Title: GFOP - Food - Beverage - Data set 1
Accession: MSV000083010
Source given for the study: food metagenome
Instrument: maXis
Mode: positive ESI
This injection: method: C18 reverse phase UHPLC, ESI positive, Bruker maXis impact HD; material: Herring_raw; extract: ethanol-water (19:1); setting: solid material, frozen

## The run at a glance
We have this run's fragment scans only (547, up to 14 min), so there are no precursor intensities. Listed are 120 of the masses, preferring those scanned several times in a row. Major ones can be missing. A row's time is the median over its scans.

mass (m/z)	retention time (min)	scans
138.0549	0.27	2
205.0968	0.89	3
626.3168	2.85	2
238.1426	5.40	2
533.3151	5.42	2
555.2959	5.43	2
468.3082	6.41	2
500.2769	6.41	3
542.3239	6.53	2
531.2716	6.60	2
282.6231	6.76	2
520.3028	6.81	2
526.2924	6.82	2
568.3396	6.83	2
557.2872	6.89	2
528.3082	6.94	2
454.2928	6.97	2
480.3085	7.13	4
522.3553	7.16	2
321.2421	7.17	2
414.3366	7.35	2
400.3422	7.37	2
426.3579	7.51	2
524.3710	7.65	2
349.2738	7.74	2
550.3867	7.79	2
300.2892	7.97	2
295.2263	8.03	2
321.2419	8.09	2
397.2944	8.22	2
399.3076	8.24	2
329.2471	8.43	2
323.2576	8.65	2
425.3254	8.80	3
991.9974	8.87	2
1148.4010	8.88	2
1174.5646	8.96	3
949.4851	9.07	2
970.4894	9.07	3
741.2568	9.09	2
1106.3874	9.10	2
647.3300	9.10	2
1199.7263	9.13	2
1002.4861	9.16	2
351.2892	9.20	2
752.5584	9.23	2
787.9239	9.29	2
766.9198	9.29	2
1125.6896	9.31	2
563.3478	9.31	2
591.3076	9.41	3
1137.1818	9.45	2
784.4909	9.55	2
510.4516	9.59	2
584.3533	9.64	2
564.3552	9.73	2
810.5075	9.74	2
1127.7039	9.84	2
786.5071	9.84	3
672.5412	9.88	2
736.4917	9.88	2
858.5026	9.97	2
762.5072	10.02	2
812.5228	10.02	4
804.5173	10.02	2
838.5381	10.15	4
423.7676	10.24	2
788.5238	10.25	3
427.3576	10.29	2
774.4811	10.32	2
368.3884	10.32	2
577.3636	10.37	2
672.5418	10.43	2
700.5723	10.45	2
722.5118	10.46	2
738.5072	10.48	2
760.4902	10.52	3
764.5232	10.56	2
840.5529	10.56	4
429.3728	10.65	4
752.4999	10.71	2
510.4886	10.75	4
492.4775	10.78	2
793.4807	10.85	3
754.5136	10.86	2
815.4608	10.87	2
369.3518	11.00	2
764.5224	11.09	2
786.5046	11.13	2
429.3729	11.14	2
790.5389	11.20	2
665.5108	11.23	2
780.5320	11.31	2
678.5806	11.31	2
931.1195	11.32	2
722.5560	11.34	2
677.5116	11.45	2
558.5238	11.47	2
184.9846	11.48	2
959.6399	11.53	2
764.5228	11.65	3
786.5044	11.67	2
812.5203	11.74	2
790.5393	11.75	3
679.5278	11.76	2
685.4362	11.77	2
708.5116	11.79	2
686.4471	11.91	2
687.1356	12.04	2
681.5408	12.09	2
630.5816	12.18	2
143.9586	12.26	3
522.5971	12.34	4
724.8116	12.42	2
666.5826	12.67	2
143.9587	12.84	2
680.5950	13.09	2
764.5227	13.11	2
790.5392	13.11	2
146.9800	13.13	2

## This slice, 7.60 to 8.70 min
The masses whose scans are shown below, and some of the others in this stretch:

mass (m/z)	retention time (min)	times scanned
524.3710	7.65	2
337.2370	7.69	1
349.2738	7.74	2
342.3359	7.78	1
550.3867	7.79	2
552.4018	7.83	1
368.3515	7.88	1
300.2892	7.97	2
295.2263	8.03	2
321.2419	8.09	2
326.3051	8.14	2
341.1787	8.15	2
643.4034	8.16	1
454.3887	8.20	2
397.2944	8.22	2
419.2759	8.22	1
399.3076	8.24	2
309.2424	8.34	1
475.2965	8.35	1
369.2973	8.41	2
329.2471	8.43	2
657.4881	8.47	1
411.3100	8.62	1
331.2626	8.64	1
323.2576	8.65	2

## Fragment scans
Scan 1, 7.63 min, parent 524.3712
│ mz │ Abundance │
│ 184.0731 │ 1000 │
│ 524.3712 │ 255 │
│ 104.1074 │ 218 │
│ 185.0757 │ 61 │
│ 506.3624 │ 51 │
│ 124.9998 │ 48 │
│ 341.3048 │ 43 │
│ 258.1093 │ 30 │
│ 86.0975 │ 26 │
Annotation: Level 3: LPC 18:0 | C26H54NO7P | [M+H]+.
Fragment ions: 524.3712 C26H55NO7P+ precursor | 506.3624 C26H53NO6P+ | 341.3048 C21H41O3+ | 184.0731 C5H15NO4P+ | 124.9998 C2H6O4P+ | 104.1074 C5H14NO+

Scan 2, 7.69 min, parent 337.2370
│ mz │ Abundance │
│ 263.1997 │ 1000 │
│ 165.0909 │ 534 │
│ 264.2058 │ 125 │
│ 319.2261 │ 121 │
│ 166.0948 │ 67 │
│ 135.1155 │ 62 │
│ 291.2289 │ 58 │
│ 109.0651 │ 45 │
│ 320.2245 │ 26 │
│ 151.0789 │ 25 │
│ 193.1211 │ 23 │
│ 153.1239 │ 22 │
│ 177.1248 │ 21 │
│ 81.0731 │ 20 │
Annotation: Likely formula C20H32O4 ([M+H]+, ion C20H33O4+).
Fragment ions: 319.2261 C20H31O3+ | 263.1997 C17H27O2+ | 165.0909 C10H13O2+ | 109.0651 C7H9O+

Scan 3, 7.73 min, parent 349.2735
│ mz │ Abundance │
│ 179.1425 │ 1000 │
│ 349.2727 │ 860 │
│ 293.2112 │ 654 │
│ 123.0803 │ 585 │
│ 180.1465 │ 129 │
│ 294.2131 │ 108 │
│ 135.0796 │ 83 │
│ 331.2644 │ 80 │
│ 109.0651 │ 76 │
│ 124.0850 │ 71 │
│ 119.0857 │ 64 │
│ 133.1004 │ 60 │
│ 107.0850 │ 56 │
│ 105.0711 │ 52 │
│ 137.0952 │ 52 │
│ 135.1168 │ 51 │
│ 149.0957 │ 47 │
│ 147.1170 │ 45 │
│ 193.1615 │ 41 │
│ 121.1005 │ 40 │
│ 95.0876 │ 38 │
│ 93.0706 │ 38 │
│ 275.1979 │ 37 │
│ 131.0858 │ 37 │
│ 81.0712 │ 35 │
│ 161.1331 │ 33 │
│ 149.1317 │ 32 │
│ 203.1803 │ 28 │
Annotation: Composition C22H37O3+; not identified further.
Fragment ions: 349.2727 C22H37O3+ precursor | 331.2644 C22H35O2+ | 293.2112 C18H29O3+ | 179.1425 C12H19O+ | 149.0957 C10H13O+ | 147.1170 C11H15+ | 137.0952 C9H13O+ | 135.1168 C10H15+ | 135.0796 C9H11O+ | 133.1004 C10H13+ | 123.0803 C8H11O+ | 119.0857 C9H11+ | 109.0651 C7H9O+ | 107.0850 C8H11+

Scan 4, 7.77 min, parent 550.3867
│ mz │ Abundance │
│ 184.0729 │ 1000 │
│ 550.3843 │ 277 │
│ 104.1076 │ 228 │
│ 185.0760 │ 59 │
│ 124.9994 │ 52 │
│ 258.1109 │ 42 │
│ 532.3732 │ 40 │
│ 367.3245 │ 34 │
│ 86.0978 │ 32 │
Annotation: Fragments are those of a lysophosphatidylcholine. Mass fits LPC 20:1, C28H56NO7P, as [M+H]+.
Fragment ions: 550.3843 C28H57NO7P+ precursor | 258.1109 C8H21NO6P+ | 184.0729 C5H15NO4P+ | 124.9994 C2H6O4P+ | 104.1076 C5H14NO+

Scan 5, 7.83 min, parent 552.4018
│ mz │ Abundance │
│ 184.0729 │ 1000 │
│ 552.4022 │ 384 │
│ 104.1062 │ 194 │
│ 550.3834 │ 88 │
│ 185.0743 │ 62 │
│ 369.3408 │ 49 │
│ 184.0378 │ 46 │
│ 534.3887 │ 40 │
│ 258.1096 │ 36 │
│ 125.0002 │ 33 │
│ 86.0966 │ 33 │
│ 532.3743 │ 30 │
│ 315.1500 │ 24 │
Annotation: Level 3: LPC 20:0 | C28H58NO7P | [M+H]+.
Fragment ions: 552.4022 C28H59NO7P+ precursor | 184.0729 C5H15NO4P+ | 184.0378 C4H11NO5P+ | 104.1062 C5H14NO+

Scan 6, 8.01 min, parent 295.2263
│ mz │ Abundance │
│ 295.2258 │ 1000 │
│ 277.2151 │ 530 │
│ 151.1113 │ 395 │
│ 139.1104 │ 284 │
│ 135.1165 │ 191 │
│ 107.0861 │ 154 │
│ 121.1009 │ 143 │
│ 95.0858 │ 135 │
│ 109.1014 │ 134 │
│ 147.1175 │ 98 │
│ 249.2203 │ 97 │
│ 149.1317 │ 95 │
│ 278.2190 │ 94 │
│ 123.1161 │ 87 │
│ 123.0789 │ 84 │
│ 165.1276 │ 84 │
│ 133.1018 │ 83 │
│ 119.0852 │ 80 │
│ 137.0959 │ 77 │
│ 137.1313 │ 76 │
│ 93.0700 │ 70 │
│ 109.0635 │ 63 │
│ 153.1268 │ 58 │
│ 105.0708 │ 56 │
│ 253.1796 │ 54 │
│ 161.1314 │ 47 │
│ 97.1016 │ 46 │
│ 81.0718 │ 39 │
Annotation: Likely formula C18H30O3 ([M+H]+, ion C18H31O3+).
Chance of each structure for C18H30O3 [M+H]+: CCCc1oc(CCCCCCCCC(=O)O)c(C)c1C, p=0.45 | something else, p=0.55
Fragment ions: 295.2258 C18H31O3+ precursor | 277.2151 C18H29O2+ | 253.1796 C15H25O3+ | 249.2203 C17H29O+ | 165.1276 C11H17O+ | 153.1268 C10H17O+ | 151.1113 C10H15O+ | 149.1317 C11H17+ | 147.1175 C11H15+ | 137.0959 C9H13O+ | 135.1165 C10H15+ | 133.1018 C10H13+ | 123.1161 C9H15+ | 121.1009 C9H13+ | 119.0852 C9H11+ | 109.1014 C8H13+ | 107.0861 C8H11+ | 105.0708 C8H9+ | 97.1016 C7H13+ | 95.0858 C7H11+ | 93.0700 C7H9+

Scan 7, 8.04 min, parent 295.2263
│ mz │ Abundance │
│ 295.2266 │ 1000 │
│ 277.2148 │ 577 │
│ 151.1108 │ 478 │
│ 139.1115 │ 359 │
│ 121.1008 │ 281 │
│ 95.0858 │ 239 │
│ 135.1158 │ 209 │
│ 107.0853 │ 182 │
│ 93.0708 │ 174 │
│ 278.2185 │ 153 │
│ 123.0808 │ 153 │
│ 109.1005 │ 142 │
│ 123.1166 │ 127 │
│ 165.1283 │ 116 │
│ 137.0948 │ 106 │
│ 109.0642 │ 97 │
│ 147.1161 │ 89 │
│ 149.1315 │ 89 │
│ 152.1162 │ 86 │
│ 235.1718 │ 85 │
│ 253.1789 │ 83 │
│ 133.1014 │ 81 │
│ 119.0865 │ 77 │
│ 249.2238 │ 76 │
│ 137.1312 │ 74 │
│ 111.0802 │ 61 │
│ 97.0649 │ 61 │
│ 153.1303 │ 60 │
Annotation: Composition C18H31O3+; not identified further.
Fragment ions: 295.2266 C18H31O3+ precursor | 253.1789 C15H25O3+ | 165.1283 C11H17O+ | 151.1108 C10H15O+ | 149.1315 C11H17+ | 147.1161 C11H15+ | 139.1115 C9H15O+ | 133.1014 C10H13+ | 123.1166 C9H15+ | 123.0808 C8H11O+ | 121.1008 C9H13+ | 119.0865 C9H11+ | 111.0802 C7H11O+ | 109.1005 C8H13+ | 109.0642 C7H9O+ | 107.0853 C8H11+ | 97.0649 C6H9O+ | 95.0858 C7H11+ | 93.0708 C7H9+

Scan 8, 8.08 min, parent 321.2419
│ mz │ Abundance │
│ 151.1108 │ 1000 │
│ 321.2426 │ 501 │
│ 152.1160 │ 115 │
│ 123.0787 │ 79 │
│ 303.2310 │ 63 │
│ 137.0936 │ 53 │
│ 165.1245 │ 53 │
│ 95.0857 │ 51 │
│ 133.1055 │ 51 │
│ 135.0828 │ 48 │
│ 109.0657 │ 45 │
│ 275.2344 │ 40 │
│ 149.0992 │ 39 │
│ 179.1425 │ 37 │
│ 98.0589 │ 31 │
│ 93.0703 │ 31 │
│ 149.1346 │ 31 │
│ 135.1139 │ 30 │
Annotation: Composition C20H33O3+; not identified further. A better scan would help confirm this.
Chance of each structure for C20H32O3 [M+H]+: 12,15-Epoxy-13,14-dimethyloctadeca-12,14,16-trienoic acid, CC=Cc1oc(CCCCCCCCCCC(=O)O)c(C)c1C, p=0.40 | 6-Oxocativic acid, CC1=CC(=O)C2C(C)(C)CCCC2(C)C1CCC(C)CC(=O)O, p=0.06 | something else, p=0.54
Fragment ions: 321.2426 C20H33O3+ precursor | 303.2310 C20H31O2+ | 151.1108 C10H15O+ | 109.0657 C7H9O+ | 95.0857 C7H11+

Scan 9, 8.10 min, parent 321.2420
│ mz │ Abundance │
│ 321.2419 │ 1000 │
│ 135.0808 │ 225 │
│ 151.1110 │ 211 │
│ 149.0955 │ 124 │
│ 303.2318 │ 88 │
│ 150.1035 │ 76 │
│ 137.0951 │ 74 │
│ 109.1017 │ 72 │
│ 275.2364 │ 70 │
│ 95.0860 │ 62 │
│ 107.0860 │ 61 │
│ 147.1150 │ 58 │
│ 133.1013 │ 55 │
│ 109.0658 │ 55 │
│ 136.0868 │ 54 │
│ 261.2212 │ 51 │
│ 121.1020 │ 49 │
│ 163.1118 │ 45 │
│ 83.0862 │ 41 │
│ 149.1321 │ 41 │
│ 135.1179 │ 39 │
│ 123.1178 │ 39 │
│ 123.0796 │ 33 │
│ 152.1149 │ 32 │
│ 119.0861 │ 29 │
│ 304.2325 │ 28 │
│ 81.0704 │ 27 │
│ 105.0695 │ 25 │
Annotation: Composition C20H33O3+; not identified further.
Chance of each structure for C20H32O3 [M+H]+: 12,15-Epoxy-13,14-dimethyloctadeca-12,14,16-trienoic acid, CC=Cc1oc(CCCCCCCCCCC(=O)O)c(C)c1C, p=0.44 | 6-Oxocativic acid, CC1=CC(=O)C2C(C)(C)CCCC2(C)C1CCC(C)CC(=O)O, p=0.07 | something else, p=0.49
Fragment ions: 321.2419 C20H33O3+ precursor | 303.2318 C20H31O2+ | 275.2364 C19H31O+ | 261.2212 C18H29O+ | 163.1118 C11H15O+ | 151.1110 C10H15O+ | 150.1035 C10H14O+• | 149.1321 C11H17+ | 149.0955 C10H13O+ | 135.0808 C9H11O+ | 133.1013 C10H13+ | 123.1178 C9H15+ | 123.0796 C8H11O+ | 121.1020 C9H13+ | 119.0861 C9H11+ | 109.1017 C8H13+ | 109.0658 C7H9O+ | 107.0860 C8H11+ | 105.0695 C8H9+ | 95.0860 C7H11+ | 83.0862 C6H11+ | 81.0704 C6H9+

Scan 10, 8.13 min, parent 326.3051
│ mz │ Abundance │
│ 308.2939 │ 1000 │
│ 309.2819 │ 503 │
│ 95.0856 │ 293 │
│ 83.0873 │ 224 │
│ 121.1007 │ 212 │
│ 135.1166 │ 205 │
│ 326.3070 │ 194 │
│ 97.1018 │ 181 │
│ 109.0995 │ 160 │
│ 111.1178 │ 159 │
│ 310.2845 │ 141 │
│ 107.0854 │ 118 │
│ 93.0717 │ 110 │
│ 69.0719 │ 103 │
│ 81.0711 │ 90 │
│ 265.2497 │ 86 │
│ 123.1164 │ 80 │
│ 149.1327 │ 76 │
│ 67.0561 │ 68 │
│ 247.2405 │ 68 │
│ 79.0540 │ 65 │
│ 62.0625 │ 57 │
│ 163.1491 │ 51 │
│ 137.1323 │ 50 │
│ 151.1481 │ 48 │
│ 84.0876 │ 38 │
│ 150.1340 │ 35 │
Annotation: Best ion formula, uncertain: C20H40NO2+. A better scan would help confirm this.
Fragment ions: 326.3070 C20H40NO2+ precursor | 308.2939 C20H38NO+ | 163.1491 C12H19+ | 151.1481 C11H19+ | 149.1327 C11H17+ | 137.1323 C10H17+ | 135.1166 C10H15+ | 123.1164 C9H15+ | 121.1007 C9H13+ | 111.1178 C8H15+ | 107.0854 C8H11+ | 97.1018 C7H13+ | 95.0856 C7H11+ | 79.0540 C6H7+

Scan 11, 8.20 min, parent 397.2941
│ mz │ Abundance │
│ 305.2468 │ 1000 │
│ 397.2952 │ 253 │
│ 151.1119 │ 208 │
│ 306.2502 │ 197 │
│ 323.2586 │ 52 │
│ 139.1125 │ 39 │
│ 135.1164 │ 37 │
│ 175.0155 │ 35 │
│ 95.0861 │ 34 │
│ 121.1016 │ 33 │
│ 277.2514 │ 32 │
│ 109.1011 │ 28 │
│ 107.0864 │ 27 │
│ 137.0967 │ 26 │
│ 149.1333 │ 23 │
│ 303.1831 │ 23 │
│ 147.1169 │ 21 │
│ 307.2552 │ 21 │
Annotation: Likely formula C23H40O5 ([M+H]+, ion C23H41O5+). Likely class: Fatty Acyls.
Chance of each structure for C23H40O5 [M+H]+: CCCc1oc(CCCCCCCCCCC(=O)OCC(O)CO)c(C)c1C (in silico), p=0.14 | CCCc1oc(CCCCCCCCCCC(=O)OC(CO)CO)c(C)c1C (in silico), p=0.08 | something else, p=0.78
Fragment ions: 397.2952 C23H41O5+ precursor | 323.2586 C20H35O3+ | 305.2468 C20H33O2+ | 151.1119 C10H15O+

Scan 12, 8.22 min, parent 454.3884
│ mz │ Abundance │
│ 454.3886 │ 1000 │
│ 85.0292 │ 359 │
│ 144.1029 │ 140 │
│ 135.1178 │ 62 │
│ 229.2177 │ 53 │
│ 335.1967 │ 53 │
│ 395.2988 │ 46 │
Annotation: Composition C27H52NO4+; not identified further. A better scan would help confirm this.
Fragment ions: 454.3886 C27H52NO4+ precursor | 144.1029 C7H14NO2+ | 85.0292 C4H5O2+

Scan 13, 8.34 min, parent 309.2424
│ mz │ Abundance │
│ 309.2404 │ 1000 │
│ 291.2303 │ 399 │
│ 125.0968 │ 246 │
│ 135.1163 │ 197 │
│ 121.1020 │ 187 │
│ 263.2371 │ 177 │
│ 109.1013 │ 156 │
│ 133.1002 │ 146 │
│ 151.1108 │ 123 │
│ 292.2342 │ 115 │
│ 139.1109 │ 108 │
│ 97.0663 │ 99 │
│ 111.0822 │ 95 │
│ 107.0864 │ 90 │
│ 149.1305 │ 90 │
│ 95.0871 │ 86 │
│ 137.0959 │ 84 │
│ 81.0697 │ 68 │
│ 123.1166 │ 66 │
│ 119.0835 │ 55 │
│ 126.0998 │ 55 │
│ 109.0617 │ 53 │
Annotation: Losses from the precursor: CH2O2 to 263.2371. Fragments with one fitting formula: 137.0959 C9H13O+, 135.1163 C10H15+, 123.1166 C9H15+, 109.1013 C8H13+, 81.0697 C6H9+.

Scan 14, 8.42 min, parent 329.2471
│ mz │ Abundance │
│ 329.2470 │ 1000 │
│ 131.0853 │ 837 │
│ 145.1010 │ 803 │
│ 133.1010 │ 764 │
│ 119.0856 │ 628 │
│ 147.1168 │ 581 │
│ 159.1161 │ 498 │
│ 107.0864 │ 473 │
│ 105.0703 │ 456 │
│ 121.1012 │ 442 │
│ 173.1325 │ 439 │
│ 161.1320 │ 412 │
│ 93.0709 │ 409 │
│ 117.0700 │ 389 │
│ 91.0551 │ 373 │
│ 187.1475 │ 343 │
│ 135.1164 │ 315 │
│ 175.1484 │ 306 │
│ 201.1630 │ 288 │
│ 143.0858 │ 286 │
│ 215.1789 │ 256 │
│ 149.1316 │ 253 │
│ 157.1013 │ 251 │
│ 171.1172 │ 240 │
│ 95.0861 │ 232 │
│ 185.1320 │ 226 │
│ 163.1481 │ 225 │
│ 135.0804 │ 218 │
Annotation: Composition C22H33O2+; not identified further. Likely class: Fatty Acyls.
Fragment ions: 329.2470 C22H33O2+ precursor | 215.1789 C16H23+ | 201.1630 C15H21+ | 187.1475 C14H19+ | 185.1320 C14H17+ | 175.1484 C13H19+ | 173.1325 C13H17+ | 171.1172 C13H15+ | 163.1481 C12H19+ | 161.1320 C12H17+ | 159.1161 C12H15+ | 157.1013 C12H13+ | 149.1316 C11H17+ | 147.1168 C11H15+ | 145.1010 C11H13+ | 143.0858 C11H11+ | 135.1164 C10H15+ | 135.0804 C9H11O+ | 133.1010 C10H13+ | 131.0853 C10H11+ | 121.1012 C9H13+ | 119.0856 C9H11+ | 117.0700 C9H9+ | 107.0864 C8H11+ | 105.0703 C8H9+ | 95.0861 C7H11+ | 91.0551 C7H7+

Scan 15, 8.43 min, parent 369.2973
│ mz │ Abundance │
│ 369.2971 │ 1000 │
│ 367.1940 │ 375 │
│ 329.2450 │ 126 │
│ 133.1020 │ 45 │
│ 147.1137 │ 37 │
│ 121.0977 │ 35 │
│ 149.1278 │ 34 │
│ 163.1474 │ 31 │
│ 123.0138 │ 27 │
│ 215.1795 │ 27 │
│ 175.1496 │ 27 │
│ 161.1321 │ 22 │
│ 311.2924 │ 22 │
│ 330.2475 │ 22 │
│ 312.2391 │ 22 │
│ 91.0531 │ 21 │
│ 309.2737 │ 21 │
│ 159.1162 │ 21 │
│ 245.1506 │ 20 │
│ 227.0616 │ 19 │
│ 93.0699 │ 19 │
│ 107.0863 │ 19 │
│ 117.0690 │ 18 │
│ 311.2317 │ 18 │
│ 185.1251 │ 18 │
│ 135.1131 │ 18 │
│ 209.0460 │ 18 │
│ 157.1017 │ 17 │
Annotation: Fragments with one fitting formula: 161.1321 C12H17+, 149.1278 C6H17N2O2+, 121.0977 C4H13N2O2+, 93.0699 C7H9+.

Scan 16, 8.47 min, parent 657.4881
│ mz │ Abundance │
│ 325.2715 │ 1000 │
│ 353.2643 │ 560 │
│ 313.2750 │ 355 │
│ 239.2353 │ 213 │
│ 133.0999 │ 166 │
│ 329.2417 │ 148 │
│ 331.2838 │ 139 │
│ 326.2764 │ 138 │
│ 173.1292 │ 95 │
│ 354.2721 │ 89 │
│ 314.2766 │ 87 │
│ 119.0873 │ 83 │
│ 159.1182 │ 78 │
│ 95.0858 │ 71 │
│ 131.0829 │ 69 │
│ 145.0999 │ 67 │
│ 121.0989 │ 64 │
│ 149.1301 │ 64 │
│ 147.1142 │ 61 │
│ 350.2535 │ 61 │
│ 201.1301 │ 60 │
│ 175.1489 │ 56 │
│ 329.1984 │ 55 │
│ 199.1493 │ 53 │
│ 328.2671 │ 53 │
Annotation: Composition C44H65O4+; not identified further. A better scan would help confirm this.

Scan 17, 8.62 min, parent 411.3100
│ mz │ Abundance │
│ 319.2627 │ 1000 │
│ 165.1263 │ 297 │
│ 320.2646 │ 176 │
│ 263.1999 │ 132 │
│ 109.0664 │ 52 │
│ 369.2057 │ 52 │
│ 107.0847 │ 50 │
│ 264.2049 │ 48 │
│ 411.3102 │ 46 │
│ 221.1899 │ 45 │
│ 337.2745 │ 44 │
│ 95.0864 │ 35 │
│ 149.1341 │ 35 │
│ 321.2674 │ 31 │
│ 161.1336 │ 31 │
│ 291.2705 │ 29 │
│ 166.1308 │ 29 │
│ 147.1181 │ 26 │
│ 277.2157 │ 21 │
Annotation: Tentative formulas, best first: C24H43O5+, score 0.42.

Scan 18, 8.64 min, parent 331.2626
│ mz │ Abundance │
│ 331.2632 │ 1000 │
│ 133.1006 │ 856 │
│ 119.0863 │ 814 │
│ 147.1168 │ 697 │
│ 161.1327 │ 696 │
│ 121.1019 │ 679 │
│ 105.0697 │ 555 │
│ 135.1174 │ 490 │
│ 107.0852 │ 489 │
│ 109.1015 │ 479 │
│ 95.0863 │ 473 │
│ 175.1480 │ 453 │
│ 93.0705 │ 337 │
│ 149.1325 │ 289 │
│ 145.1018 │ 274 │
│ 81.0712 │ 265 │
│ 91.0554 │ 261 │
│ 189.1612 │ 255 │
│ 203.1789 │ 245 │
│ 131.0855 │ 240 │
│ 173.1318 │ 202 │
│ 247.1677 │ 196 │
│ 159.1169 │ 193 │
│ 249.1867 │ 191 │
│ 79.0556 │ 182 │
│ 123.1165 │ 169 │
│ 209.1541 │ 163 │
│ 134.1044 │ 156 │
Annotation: Composition C22H35O2+; not identified further.
Fragment ions: 331.2632 C22H35O2+ precursor | 209.1541 C13H21O2+ | 203.1789 C15H23+ | 175.1480 C13H19+ | 173.1318 C13H17+ | 161.1327 C12H17+ | 159.1169 C12H15+ | 149.1325 C11H17+ | 147.1168 C11H15+ | 145.1018 C11H13+ | 135.1174 C10H15+ | 133.1006 C10H13+ | 131.0855 C10H11+ | 123.1165 C9H15+ | 121.1019 C9H13+ | 119.0863 C9H11+ | 109.1015 C8H13+ | 107.0852 C8H11+ | 105.0697 C8H9+ | 95.0863 C7H11+ | 93.0705 C7H9+

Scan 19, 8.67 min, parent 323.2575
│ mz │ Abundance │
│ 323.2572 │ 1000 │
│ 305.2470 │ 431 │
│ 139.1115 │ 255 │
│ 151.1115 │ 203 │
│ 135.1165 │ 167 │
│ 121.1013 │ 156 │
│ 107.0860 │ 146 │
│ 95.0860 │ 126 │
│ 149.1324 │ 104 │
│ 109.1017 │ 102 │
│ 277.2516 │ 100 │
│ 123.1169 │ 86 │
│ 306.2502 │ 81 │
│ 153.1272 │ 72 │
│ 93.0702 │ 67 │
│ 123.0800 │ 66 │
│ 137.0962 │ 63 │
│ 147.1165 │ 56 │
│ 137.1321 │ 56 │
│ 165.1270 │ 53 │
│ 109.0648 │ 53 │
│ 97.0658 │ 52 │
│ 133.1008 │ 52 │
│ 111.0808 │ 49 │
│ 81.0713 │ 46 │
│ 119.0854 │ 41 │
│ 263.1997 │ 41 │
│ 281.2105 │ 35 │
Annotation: Likely formula C20H34O3 ([M+H]+, ion C20H35O3+).
Chance of each structure for C20H34O3 [M+H]+: CCCc1oc(CCCCCCCCCCC(=O)O)c(C)c1C, p=0.47 | CC1=C(CCC(C)CCCC(C)CC(=O)O)C(C)(C)CCC1=O, p=0.04 | something else, p=0.49
Fragment ions: 323.2572 C20H35O3+ precursor | 305.2470 C20H33O2+ | 281.2105 C17H29O3+ | 277.2516 C19H33O+ | 263.1997 C17H27O2+ | 165.1270 C11H17O+ | 153.1272 C10H17O+ | 151.1115 C10H15O+ | 149.1324 C11H17+ | 147.1165 C11H15+ | 139.1115 C9H15O+ | 137.1321 C10H17+ | 137.0962 C9H13O+ | 135.1165 C10H15+ | 133.1008 C10H13+ | 123.1169 C9H15+ | 123.0800 C8H11O+ | 121.1013 C9H13+ | 119.0854 C9H11+ | 111.0808 C7H11O+ | 109.1017 C8H13+ | 109.0648 C7H9O+ | 107.0860 C8H11+ | 95.0860 C7H11+ | 93.0702 C7H9+

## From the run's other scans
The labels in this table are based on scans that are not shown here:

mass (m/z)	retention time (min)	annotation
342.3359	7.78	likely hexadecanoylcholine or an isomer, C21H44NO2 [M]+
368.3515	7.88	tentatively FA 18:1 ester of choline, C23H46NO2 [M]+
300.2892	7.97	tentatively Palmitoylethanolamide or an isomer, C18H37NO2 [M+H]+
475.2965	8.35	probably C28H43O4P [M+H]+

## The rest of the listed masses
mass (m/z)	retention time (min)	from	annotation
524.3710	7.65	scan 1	LPC 18:0, C26H54NO7P [M+H]+
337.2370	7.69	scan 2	probably C20H32O4 [M+H]+
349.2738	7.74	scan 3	C22H37O3+
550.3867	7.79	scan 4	LPC 20:1, C28H56NO7P [M+H]+
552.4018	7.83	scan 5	LPC 20:0, C28H58NO7P [M+H]+
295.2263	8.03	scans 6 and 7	probably C18H30O3 [M+H]+
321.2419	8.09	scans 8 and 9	probably C20H33O3+
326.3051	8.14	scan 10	tentatively C20H40NO2+
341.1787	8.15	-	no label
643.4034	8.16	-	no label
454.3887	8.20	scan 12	probably C27H52NO4+
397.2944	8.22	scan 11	probably C23H40O5 [M+H]+
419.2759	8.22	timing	probably [M+Na]+ of the molecule that gives 397.2944 (C23H40O5)
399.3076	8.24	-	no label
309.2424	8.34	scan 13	no label
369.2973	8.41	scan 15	no label
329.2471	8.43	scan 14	C22H33O2+
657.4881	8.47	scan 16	probably C44H65O4+
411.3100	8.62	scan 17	no label
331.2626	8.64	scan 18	C22H35O2+
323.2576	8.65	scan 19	probably C20H34O3 [M+H]+

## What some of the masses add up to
- At 8.22 min, 2 masses probably come from one molecule, C23H40O5: 397.2944 [M+H]+ and 419.2759 [M+Na]+.